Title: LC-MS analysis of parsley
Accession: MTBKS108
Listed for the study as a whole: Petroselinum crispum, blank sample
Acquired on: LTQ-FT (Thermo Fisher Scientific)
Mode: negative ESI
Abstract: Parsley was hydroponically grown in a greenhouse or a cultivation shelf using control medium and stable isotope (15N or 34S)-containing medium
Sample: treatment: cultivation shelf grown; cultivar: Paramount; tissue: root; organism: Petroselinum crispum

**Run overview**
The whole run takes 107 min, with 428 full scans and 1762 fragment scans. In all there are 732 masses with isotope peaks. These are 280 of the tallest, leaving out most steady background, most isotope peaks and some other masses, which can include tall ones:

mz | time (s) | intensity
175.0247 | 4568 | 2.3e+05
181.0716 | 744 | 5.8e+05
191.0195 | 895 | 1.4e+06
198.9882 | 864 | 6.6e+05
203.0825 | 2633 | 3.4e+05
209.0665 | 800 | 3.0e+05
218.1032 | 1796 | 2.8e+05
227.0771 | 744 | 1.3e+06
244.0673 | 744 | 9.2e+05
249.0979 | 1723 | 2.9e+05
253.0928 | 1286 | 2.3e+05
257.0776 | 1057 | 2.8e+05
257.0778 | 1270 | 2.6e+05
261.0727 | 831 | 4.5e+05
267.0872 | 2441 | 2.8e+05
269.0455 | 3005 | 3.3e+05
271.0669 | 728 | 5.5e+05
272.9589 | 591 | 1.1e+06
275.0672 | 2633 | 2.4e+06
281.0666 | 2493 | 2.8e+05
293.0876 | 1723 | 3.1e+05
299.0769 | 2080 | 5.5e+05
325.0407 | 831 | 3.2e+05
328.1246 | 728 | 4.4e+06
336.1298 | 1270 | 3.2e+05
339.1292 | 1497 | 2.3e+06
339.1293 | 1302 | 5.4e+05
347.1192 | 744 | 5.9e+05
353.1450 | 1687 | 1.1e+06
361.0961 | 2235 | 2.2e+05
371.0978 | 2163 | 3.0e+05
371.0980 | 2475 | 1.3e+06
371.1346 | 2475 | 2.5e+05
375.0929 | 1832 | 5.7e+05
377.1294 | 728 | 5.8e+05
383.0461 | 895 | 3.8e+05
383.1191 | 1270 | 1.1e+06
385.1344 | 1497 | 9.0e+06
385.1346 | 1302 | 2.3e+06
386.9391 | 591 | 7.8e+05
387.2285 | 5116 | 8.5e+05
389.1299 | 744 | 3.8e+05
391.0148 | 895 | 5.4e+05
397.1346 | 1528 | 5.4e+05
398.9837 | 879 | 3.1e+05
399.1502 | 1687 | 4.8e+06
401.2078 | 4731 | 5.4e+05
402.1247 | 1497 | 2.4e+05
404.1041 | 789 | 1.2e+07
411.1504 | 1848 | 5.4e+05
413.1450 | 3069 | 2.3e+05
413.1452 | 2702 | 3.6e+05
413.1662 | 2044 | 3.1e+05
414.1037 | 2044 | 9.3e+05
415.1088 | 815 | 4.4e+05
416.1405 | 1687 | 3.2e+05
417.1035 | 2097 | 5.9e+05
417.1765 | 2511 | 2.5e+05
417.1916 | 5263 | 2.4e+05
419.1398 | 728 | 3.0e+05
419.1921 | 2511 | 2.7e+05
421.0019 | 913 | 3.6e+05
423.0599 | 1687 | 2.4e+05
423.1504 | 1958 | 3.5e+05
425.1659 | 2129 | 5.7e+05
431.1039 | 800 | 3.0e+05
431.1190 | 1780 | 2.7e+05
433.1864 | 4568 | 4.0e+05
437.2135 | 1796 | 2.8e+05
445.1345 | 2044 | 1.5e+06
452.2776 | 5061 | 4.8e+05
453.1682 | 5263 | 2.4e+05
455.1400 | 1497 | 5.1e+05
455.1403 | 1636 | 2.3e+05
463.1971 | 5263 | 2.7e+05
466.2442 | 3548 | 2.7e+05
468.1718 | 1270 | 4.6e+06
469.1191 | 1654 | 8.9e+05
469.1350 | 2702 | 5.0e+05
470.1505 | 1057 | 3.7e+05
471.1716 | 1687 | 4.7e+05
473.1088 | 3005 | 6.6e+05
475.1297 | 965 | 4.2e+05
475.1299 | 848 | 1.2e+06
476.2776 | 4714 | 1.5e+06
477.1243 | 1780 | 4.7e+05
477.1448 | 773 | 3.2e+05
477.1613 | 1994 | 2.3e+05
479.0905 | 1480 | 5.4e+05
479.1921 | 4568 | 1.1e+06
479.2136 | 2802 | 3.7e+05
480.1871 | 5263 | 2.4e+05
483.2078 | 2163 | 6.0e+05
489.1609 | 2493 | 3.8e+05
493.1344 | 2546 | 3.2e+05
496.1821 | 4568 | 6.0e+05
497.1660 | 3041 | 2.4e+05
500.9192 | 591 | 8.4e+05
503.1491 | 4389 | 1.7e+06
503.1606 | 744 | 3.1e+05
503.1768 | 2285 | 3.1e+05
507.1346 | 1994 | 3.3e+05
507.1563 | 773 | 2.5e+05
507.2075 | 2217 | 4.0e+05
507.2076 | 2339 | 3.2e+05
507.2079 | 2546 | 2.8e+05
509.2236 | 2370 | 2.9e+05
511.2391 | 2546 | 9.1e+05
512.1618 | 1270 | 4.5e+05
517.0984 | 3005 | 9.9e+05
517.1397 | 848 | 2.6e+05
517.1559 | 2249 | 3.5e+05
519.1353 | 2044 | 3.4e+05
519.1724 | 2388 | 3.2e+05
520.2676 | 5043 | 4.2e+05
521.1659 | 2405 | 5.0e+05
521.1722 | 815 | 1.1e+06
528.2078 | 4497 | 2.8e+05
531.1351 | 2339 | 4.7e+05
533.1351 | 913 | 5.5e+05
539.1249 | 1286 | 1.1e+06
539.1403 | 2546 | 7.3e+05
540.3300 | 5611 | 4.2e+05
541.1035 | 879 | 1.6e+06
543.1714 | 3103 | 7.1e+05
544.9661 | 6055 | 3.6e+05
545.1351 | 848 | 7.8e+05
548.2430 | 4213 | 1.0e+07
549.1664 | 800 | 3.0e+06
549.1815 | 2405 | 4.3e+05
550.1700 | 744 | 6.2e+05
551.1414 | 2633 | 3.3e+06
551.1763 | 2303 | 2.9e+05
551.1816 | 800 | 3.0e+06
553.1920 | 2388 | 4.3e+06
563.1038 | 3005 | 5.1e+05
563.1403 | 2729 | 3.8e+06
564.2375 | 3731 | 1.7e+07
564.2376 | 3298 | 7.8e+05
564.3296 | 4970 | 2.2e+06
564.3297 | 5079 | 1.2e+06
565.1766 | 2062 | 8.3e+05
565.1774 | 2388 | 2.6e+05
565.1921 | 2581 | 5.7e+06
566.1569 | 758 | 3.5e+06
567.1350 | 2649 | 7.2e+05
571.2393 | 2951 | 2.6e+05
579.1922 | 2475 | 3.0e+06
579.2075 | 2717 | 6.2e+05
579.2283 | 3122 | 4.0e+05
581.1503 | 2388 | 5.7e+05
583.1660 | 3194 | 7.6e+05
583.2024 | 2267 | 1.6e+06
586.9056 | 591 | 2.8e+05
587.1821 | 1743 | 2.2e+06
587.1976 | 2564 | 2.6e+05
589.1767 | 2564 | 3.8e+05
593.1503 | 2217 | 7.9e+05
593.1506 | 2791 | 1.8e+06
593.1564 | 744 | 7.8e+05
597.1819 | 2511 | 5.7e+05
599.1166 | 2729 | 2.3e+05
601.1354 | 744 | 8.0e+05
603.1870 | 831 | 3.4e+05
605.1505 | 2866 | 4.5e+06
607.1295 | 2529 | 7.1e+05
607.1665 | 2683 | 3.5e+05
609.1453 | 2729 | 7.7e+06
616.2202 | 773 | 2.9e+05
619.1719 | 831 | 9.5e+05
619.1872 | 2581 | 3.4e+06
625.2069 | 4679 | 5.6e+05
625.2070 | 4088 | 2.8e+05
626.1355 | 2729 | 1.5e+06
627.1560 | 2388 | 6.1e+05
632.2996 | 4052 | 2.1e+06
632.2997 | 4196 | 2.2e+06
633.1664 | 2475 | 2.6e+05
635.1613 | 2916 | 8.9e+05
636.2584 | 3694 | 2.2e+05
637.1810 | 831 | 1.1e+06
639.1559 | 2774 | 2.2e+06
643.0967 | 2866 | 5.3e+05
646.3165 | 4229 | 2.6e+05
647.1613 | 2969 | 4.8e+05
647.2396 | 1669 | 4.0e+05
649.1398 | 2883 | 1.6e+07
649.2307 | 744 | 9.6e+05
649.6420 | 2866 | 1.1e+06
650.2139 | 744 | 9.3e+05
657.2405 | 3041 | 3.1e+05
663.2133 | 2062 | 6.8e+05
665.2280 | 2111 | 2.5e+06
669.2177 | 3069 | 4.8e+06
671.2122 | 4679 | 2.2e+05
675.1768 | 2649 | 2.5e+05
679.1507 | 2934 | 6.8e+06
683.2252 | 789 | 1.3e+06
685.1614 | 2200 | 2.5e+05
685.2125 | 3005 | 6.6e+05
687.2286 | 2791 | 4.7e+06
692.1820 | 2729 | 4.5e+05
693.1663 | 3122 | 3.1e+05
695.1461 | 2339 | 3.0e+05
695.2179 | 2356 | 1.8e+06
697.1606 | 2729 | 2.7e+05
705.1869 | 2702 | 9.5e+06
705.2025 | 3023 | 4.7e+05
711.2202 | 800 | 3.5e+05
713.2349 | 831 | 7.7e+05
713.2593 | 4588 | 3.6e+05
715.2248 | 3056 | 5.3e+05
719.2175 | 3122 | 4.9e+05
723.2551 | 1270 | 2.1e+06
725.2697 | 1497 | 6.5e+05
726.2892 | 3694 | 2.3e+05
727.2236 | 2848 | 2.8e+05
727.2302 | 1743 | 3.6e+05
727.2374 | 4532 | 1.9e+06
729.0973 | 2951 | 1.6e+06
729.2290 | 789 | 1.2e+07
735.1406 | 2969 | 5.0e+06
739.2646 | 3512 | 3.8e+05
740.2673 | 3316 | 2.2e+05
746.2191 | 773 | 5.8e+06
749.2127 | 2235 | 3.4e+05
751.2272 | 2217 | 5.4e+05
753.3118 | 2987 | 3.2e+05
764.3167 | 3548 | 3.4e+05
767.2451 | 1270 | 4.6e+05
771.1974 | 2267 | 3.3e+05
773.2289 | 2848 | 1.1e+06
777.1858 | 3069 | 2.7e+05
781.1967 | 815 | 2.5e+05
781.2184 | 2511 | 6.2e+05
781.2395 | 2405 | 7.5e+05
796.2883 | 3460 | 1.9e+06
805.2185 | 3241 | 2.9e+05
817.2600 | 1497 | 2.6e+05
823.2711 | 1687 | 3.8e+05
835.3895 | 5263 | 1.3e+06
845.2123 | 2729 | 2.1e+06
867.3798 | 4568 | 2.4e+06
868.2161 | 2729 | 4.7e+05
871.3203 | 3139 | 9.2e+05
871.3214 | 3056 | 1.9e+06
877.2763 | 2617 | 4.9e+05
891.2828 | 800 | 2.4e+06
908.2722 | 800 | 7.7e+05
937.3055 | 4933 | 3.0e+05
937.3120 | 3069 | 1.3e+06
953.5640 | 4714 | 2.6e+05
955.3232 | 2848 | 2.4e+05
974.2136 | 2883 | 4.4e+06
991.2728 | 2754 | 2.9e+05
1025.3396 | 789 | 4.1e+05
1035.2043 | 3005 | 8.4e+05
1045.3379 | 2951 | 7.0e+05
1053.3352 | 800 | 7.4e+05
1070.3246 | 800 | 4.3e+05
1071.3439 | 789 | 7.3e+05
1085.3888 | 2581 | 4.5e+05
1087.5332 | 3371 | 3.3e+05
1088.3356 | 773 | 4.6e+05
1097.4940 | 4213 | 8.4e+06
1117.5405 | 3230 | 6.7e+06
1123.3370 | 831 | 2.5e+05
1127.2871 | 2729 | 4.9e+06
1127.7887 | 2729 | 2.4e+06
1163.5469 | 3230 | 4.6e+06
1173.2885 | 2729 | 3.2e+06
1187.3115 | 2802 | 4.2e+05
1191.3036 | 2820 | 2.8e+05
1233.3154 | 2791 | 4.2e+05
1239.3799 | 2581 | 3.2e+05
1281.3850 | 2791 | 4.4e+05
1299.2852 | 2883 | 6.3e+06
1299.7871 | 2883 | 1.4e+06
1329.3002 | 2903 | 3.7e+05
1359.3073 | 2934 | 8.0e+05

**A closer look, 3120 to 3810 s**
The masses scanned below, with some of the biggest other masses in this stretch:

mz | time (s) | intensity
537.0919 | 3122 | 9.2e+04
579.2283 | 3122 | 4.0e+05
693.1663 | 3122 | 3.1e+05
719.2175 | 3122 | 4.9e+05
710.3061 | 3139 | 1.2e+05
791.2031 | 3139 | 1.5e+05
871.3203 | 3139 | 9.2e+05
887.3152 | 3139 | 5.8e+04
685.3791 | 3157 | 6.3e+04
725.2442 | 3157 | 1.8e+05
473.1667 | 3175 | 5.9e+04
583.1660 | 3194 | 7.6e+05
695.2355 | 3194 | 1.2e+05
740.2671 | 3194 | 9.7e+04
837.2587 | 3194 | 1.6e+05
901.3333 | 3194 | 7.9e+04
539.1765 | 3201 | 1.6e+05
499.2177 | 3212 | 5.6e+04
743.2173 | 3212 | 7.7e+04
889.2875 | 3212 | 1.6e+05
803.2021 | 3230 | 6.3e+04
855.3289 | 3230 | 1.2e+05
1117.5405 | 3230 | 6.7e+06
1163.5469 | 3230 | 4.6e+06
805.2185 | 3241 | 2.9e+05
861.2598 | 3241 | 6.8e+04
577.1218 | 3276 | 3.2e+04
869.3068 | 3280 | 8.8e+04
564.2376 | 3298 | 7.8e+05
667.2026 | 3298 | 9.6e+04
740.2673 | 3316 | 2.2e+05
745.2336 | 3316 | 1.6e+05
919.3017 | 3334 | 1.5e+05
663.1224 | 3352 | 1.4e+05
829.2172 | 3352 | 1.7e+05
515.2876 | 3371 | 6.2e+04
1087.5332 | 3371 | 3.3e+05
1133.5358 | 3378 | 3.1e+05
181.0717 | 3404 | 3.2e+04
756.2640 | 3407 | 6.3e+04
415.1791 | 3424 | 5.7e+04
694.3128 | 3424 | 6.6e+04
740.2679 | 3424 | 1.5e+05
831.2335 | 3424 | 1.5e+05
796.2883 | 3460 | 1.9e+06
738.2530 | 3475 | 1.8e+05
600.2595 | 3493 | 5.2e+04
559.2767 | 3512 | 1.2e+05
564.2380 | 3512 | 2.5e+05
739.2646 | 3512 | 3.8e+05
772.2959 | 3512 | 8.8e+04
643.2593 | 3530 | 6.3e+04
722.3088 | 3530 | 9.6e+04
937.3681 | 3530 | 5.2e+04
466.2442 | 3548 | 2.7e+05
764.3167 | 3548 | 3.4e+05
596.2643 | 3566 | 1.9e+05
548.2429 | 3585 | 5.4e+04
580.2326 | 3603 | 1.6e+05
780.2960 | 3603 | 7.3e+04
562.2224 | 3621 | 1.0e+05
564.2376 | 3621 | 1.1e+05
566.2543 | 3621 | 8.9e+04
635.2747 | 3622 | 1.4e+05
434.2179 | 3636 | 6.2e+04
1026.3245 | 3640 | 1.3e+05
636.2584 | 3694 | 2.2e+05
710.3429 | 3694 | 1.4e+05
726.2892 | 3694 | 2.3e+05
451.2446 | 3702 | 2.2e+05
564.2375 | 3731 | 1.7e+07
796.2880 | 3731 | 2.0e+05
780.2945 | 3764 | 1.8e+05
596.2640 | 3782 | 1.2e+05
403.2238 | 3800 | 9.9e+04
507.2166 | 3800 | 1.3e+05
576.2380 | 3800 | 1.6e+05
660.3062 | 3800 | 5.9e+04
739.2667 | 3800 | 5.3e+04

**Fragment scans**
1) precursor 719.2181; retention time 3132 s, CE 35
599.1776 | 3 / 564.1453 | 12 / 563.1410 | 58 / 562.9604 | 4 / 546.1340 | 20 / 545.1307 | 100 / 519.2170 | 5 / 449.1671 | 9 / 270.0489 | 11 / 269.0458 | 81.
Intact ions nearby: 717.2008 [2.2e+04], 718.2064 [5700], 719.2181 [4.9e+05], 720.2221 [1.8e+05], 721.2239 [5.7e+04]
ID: Likely formula C34H40O17 ([M-H]-, ion C34H39O17-).
Peaks:
  269.0458 C15H9O5-
  449.1671 C19H29O12-
  545.1307 C26H25O13-
  563.1410 C26H27O14-

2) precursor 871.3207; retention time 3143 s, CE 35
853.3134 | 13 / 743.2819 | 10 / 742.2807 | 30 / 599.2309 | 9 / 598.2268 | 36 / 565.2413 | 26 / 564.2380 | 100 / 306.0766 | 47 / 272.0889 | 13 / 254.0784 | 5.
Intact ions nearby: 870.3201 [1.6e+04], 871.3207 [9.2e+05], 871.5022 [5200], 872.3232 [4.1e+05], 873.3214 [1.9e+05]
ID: Mass differences fit H2O to 853.3134, C5H7NO3 to 742.2807. No formula scored well. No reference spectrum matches.

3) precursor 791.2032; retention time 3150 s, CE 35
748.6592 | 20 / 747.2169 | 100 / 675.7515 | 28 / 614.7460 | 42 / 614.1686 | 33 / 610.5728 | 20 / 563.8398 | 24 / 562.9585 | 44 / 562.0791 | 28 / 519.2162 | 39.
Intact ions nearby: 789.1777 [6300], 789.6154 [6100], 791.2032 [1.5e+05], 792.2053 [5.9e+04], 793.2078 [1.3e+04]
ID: Ion formula probably C36H39O20-.

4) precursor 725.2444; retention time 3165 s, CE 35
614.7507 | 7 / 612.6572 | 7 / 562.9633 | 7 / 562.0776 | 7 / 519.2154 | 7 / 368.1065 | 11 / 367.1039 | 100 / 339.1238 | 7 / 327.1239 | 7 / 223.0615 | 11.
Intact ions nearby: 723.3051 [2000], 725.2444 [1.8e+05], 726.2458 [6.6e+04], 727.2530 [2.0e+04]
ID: Formula candidates: C37H41O15-, score 0.65. The first would be C37H42O15 as [M-H]-. Assuming C37H41O15-: fragments: 367.1039 C17H19O9-, 339.1238 C20H19O5-, 327.1239 C19H19O5-, 223.0615 C11H11O5-. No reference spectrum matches.

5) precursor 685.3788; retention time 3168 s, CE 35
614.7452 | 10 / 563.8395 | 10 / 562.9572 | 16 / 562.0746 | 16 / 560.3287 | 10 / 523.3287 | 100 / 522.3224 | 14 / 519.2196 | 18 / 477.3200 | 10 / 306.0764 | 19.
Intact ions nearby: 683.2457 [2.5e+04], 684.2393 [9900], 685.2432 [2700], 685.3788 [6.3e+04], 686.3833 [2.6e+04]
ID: Ion formula probably C35H57O13-.
Peaks:
  523.3287 C29H47O8-

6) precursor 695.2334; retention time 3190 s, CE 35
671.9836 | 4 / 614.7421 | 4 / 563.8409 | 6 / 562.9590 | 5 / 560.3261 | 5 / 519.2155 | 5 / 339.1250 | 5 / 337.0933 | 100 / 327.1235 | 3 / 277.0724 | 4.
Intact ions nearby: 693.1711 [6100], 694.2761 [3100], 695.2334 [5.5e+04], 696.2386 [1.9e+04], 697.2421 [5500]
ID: Ion formula probably C36H39O14-.
Peaks:
  337.0933 C16H17O8-
  339.1250 C20H19O5-
  519.2155 C34H31O5-
Possible structures for C36H40O14 [M-H]- (probability):
  Pinoresinol-4'-o-[6'-o-(e)-feruloyl]-beta-glucopyranoside, COc1cc(C=CC(=O)OCC2OC(Oc3ccc(C4OCC5C(c6ccc(O)c(OC)c6)OCC45)cc3OC)C(O)C(O)C2O)ccc1O (0.15)
  something else (0.85)

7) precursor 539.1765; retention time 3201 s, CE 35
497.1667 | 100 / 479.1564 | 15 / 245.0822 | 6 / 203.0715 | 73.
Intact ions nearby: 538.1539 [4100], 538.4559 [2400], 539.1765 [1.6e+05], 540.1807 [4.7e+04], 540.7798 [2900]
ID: The ion is C25H31O13-.
Peaks:
  203.0715 C12H11O3-
  245.0822 C14H13O4-
  479.1564 C23H27O11- (C2H4O2 lost)
  497.1667 C23H29O12- (C2H2O lost)

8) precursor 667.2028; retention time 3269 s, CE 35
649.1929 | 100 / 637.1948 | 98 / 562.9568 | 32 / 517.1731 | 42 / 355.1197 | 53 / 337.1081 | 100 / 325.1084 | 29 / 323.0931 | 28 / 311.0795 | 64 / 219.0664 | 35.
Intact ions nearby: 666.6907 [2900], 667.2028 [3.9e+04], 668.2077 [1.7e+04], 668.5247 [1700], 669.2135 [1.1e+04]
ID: Ion formula probably C34H35O14-.
Peaks:
  219.0664 C12H11O4-
  323.0931 C19H15O5-
  325.1084 C19H17O5-
  337.1081 C20H17O5-
  355.1197 C20H19O6-
  517.1731 C26H29O11-
  637.1948 C33H33O13- (CH2O lost)
  649.1929 C34H33O13- (H2O lost)

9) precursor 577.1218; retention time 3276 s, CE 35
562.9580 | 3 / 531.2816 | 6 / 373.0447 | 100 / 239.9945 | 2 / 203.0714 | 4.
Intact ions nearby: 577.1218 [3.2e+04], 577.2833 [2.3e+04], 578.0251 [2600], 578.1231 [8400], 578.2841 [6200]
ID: Formula candidates: C23H29O15S-, score 0.10. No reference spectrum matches.

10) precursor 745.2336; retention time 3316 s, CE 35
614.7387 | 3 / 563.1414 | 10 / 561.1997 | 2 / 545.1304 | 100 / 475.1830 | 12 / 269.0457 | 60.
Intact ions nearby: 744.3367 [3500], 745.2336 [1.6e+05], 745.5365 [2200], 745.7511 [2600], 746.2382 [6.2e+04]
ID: Formula candidates: C36H41O17-, score 0.82. The first would be C36H42O17 as [M-H]-. Assuming C36H41O17-: peaks explained: 563.1414 C26H27O14-, 545.1304 C26H25O13-, 475.1830 C21H31O12-, 269.0457 C15H9O5-. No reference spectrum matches.

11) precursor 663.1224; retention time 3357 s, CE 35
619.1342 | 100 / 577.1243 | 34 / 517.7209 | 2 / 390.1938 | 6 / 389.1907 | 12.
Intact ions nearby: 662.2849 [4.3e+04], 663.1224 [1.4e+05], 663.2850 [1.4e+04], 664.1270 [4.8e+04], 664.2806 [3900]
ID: Mass differences fit CO2 to 619.1342, C3H2O3 to 577.1243. No formula scored well. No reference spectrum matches.

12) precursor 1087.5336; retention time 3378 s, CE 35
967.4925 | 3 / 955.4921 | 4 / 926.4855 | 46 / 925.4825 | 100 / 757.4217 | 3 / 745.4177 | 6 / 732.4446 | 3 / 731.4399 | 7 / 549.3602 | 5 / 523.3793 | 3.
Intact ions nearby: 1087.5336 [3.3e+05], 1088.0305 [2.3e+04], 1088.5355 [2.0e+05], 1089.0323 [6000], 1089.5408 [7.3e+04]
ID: Likely formula C53H84O23 ([M-H]-, ion C53H83O23-).
Peaks:
  731.4399 C41H63O11-
  745.4177 C41H61O12-
  925.4825 C47H73O18-
Possible structures for C53H84O23 [M-H]- (probability):
  CC1(C)CCC2(C(=O)OC3OC(CO)C(O)C(O)C3O)CCC3(C)C(=CCC4C5(C)CCC(OC6OC(C(=O)O)C(O)C(OC7OC(CO)C(O)C(O)C7O)C6OC6OC(CO)C(O)C6O)C(C)(C)C5CCC43C)C2C1 (0.19)
  Kalopanax-Saponin F, CC1(C)CCC2(C(=O)OC3OC(CO)C(O)C(O)C3O)CCC3(C)C(=CCC4C5(C)CCC(OC6OC(C(=O)O)C(O)C(OC7OC(CO)C(O)C(O)C7O)C6OC6OCC(O)C(O)C6O)C(C)(C)C5CCC43C)C2C1 (0.15)
  CC1(C)CCC2(C(=O)OC3OC(CO)C(O)C(O)C3O)CCC3(C)C(=CCC4C5(C)CCC(OC6OC(C(=O)O)C(O)C(OC7OCC(O)C(O)C7O)C6OC6OC(CO)C(O)C(O)C6O)C(C)(C)C5CCC43C)C2C1 (0.07)
  something else (0.59)

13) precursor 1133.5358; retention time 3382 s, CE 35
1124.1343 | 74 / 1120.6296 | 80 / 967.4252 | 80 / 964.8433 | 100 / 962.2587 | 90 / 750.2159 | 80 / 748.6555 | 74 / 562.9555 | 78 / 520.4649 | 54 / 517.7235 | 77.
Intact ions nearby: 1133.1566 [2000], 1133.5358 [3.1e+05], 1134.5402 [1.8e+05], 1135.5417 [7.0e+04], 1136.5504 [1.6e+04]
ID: Ion formula probably C54H85O25-. Some main peaks are unassigned, so the spectrum may be mixed.

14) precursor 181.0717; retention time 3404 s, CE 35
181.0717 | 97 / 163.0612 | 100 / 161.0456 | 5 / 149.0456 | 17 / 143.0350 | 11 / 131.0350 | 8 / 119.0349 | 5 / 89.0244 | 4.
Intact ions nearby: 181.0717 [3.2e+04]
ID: [M-H]- of C6H14O6; probably Mannitol, OCC(O)C(O)C(O)C(O)CO or a near isomer.
Peaks:
  119.0349 C4H7O4- (C2H6O2 lost)
  131.0350 C5H7O4-
  149.0456 C5H9O5- (CH4O lost)
  163.0612 C6H11O5- (H2O lost)
  181.0717 C6H13O6- precursor

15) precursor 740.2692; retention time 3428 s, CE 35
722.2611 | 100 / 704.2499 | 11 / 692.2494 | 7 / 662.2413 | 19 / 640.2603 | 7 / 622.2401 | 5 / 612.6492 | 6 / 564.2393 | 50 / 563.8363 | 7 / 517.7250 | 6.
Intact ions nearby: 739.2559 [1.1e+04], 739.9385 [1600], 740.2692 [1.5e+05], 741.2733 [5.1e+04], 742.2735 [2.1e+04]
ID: Mass differences fit H2O to 722.2611, 2 H2O to 704.2499, C6H8O6 to 564.2393. No formula scored well. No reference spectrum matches.

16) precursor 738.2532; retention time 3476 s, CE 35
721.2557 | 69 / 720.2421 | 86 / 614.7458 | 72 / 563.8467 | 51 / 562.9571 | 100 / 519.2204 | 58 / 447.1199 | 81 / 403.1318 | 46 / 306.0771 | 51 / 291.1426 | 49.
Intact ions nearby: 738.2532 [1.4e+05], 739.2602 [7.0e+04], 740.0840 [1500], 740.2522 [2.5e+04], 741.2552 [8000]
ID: Mass differences fit H2O to 720.2421. No formula scored well. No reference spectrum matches.

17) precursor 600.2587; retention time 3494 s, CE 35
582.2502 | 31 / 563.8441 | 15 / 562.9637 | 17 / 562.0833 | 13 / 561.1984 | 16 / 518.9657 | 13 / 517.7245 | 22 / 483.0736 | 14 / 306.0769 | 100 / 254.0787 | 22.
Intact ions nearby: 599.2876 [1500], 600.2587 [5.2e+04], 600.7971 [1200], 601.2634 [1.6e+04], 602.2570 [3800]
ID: Mass differences fit H2O to 582.2502. Formula candidates: C35H38NO8-, score 0.46. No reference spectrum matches.

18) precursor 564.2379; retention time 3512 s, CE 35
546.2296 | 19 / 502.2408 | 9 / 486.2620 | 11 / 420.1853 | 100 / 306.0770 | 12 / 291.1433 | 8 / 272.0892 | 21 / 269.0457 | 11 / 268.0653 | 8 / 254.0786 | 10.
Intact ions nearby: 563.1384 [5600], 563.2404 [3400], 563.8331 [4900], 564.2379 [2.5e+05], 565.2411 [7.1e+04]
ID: Formula candidates: C27H38N3O8S-, score 0.46. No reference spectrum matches.

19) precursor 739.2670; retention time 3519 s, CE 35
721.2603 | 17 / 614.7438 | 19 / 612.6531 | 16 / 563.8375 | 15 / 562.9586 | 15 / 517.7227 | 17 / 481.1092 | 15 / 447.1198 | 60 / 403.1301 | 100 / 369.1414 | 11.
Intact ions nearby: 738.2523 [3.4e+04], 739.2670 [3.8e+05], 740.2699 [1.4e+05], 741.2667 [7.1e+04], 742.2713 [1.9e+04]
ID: Formula candidates: C35H42F3N2O12-, score 0.87; C44H39N2O9-, score 0.11. The first would be C35H43F3N2O12 as [M-H]-. Assuming C35H42F3N2O12-: assigned ions: 721.2603 C35H40F3N2O11-, 447.1198 C21H20FN2O8-. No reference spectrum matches.

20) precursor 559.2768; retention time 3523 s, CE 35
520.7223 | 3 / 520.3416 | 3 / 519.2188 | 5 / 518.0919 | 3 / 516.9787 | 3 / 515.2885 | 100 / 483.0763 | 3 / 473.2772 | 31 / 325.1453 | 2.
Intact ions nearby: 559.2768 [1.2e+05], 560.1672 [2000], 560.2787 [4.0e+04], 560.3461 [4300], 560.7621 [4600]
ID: Mass differences fit CO2 to 515.2885, C3H2O3 to 473.2772. Formula candidates: C27H43O12-, score 0.73; C28H39N4O8-, score 0.13. The first would be C27H44O12 as [M-H]-. Assuming C27H43O12-: peaks explained: 515.2885 C26H43O10-, 473.2772 C24H41O9-. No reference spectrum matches.

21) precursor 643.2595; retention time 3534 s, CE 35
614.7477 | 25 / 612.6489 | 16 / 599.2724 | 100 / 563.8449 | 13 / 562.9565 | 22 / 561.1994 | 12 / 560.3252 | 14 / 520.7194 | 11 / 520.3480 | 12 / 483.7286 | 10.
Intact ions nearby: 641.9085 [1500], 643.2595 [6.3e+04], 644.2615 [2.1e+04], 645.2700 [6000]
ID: Ion formula probably C30H43O15-. Some main peaks are unassigned, so the spectrum may be mixed.

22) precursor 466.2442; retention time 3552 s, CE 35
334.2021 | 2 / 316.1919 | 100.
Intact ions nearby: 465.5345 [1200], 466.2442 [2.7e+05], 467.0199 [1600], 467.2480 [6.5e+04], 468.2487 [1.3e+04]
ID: The ion is C24H36NO8-.
Peaks:
  316.1919 C19H26NO3-

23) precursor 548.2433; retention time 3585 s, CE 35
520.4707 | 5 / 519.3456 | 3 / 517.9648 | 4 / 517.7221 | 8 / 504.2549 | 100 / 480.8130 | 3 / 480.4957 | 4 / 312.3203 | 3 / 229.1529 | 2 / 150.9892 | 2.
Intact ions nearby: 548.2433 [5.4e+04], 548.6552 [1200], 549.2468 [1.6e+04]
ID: Mass differences fit CO2 to 504.2549. Formula candidates: C35H34NO5-, score 0.24. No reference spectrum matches.

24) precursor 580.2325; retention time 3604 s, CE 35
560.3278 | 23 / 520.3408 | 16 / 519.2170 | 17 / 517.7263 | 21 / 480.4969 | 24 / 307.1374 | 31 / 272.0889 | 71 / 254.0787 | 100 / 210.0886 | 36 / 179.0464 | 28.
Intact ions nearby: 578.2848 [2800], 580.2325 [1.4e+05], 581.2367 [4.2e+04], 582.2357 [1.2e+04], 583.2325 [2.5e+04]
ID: Ion formula probably C27H38N3O9S-. Class: Carboxylic acids and derivatives.
Peaks:
  179.0464 C8H7N2O3-
  210.0886 C9H12N3O3-
  254.0787 C10H12N3O5-
  272.0889 C10H14N3O6-
  307.1374 C17H23O3S-
  519.2170 C26H35N2O7S- (CH3NO2 lost)
Possible structures for C27H39N3O9S [M-H]- (probability):
  CCCC1(SCC(NC(=O)CCC(N)C(=O)O)C(=O)NCC(=O)O)CCC2CC=C(CCCO)C3C(=O)OC1=C23 (0.18)
  something else (0.82)

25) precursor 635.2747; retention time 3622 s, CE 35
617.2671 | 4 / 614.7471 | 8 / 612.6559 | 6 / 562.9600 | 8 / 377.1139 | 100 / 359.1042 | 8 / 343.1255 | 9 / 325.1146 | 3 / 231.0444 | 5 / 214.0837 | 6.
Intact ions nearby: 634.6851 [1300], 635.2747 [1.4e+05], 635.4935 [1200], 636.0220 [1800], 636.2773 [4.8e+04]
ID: Formula candidates: C38H39N2O7-, score 0.27. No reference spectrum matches.

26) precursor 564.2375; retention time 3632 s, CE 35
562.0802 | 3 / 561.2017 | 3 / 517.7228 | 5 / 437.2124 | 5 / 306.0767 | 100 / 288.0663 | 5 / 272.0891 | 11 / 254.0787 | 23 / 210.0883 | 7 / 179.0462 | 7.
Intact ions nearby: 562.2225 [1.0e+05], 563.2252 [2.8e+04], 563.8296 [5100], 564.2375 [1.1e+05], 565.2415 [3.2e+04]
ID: Ion formula probably C27H38N3O8S-.
Peaks:
  179.0462 C8H7N2O3-
  210.0883 C9H12N3O3-
  254.0787 C10H12N3O5-
  272.0891 C10H14N3O6-
  437.2124 C22H33N2O5S-

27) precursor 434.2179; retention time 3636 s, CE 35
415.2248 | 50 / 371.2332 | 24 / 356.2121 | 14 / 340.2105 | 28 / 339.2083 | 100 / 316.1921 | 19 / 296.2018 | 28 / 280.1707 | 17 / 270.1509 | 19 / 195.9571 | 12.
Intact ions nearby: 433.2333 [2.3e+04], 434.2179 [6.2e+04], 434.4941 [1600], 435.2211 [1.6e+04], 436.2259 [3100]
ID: Ion formula probably C23H32NO7-.

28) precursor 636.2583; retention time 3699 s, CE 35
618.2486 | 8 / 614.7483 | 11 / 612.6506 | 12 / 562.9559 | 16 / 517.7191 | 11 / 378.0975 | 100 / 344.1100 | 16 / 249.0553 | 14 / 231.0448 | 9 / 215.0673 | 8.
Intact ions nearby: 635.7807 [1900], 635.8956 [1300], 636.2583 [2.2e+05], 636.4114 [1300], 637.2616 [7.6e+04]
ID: Formula candidates: C30H42N3O10S-, score 0.12. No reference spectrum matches.

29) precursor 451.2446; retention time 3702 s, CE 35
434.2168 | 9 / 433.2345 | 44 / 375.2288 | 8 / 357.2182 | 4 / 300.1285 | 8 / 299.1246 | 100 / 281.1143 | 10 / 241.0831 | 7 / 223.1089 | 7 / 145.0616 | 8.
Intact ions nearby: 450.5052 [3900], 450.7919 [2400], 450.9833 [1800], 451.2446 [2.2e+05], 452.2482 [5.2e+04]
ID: Ion C23H35N2O7-; neutral C23H36N2O7, RDBE 7; structure open.
Peaks:
  145.0616 C5H9N2O3-
  223.1089 C11H15N2O3-
  241.0831 C10H13N2O5-
  281.1143 C13H17N2O5-
  299.1246 C13H19N2O6-
  357.2182 C21H29N2O3- (C2H6O4 lost)
  375.2288 C21H31N2O4- (C2H4O3 lost)
  433.2345 C23H33N2O6- (H2O lost)
  434.2168 C23H32NO7- (NH3 lost)

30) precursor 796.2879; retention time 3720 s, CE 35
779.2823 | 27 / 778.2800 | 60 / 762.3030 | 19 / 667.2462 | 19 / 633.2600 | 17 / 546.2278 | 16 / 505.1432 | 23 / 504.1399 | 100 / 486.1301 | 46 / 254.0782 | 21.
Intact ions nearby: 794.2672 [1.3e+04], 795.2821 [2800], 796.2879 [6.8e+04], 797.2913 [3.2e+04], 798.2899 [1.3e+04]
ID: Mass differences fit H2O to 778.2800, H2S to 762.3030, C5H7NO3 to 667.2462. No formula scored well. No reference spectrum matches.

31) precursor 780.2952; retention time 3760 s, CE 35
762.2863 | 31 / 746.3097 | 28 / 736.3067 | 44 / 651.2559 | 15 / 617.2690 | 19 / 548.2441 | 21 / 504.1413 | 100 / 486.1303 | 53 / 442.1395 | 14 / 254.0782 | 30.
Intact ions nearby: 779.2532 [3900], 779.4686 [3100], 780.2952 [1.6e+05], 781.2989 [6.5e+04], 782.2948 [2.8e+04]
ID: Mass differences fit H2O to 762.2863, H2S to 746.3097, CO2 to 736.3067. No formula scored well. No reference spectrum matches.

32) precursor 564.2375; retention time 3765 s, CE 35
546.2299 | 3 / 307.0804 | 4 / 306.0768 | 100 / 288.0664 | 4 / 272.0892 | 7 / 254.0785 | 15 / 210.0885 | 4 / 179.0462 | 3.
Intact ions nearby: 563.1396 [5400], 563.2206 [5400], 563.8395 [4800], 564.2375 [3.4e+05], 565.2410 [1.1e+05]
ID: Ion formula probably C27H38N3O8S-.
Peaks:
  254.0785 C10H12N3O5-
  272.0892 C10H14N3O6-

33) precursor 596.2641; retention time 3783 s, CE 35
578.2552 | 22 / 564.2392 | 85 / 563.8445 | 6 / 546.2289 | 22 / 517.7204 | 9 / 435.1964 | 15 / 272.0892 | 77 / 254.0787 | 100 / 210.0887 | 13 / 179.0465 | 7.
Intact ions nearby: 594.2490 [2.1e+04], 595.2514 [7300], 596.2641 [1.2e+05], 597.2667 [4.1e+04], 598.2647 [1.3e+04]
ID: Mass differences fit H2O to 578.2552, CH4O to 564.2392. Formula candidates: C28H42N3O9S-, score 0.09. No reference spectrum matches.

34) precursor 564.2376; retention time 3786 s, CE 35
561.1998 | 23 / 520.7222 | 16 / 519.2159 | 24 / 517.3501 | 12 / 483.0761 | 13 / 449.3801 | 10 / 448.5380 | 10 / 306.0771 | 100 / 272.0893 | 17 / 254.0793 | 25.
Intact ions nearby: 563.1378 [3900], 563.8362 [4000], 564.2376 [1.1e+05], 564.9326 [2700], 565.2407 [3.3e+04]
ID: Mass differences fit CH3NO to 519.2159. Formula candidates: C28H39NO9P-, score 0.15. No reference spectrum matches.

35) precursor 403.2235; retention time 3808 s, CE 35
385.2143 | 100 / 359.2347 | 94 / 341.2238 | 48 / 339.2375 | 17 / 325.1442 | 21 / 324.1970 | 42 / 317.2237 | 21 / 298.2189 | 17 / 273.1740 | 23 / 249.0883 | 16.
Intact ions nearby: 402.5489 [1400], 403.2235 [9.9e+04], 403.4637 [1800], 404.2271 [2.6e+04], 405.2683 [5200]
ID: Ion formula probably C22H31N2O5-.
Peaks:
  249.0883 C12H13N2O4-
  273.1740 C17H23NO2-•
  298.2189 C20H28NO-
  317.2237 C19H29N2O2- (C3H2O3 lost)
  324.1970 C21H26NO2- (CH5NO3 lost)
  325.1442 C20H21O4-
  341.2238 C21H29N2O2- (CH2O3 lost)
  359.2347 C21H31N2O3- (CO2 lost)
  385.2143 C22H29N2O4- (H2O lost)

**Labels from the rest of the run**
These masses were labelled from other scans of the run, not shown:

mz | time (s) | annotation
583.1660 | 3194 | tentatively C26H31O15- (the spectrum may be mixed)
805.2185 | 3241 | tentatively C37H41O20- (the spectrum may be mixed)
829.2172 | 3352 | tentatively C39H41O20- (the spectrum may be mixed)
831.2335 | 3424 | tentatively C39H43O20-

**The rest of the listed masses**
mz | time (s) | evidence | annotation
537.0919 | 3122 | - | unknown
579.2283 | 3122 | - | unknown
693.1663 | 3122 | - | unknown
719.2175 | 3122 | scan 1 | probably C34H40O17 [M-H]-
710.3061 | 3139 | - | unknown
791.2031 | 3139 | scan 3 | tentatively C36H39O20-
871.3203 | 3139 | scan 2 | unknown
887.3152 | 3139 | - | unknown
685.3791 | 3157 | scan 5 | tentatively C35H57O13-
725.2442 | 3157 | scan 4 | unknown
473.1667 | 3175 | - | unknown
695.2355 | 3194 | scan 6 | tentatively C36H39O14-
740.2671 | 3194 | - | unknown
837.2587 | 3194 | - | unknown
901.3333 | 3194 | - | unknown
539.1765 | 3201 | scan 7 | C25H31O13-
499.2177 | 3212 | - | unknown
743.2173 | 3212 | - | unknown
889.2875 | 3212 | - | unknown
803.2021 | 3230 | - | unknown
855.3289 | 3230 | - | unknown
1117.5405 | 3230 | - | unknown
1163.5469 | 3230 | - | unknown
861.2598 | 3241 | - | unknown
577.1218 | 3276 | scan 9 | unknown
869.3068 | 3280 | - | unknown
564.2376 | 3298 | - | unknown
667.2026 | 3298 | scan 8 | tentatively C34H35O14-
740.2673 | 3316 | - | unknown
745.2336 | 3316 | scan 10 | unknown
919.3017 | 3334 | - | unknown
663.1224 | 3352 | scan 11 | unknown
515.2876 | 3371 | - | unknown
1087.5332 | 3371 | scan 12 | probably C53H84O23 [M-H]-
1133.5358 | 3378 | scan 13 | tentatively C54H85O25- (the spectrum may be mixed)
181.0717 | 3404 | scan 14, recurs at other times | likely Mannitol or an isomer, C6H14O6 [M-H]- (perhaps background, or a peak's tail)
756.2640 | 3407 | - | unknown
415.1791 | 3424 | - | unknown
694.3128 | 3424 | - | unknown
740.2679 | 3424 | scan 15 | unknown
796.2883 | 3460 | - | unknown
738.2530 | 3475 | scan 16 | unknown
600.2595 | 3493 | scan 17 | unknown
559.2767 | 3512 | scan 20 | unknown
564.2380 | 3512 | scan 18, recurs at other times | unknown (perhaps background, or a peak's tail)
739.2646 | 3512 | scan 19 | unknown
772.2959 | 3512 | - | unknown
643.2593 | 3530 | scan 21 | tentatively C30H43O15- (the spectrum may be mixed)
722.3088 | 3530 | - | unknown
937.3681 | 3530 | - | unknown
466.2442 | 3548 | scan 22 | C24H36NO8-
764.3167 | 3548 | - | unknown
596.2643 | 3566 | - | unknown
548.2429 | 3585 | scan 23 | unknown
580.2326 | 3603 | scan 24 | tentatively C27H38N3O9S-
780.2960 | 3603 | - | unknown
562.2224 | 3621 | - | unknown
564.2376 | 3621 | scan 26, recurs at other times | tentatively C27H38N3O8S- (perhaps background, or a peak's tail)
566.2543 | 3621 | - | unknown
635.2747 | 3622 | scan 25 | unknown
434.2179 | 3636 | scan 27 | tentatively C23H32NO7-
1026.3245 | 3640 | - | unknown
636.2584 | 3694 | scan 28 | unknown
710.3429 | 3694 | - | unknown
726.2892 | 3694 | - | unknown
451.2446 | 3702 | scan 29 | C23H35N2O7-
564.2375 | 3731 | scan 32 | tentatively C27H38N3O8S-
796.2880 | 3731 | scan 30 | unknown
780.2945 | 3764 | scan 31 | unknown
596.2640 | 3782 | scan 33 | unknown
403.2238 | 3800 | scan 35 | tentatively C22H31N2O5-
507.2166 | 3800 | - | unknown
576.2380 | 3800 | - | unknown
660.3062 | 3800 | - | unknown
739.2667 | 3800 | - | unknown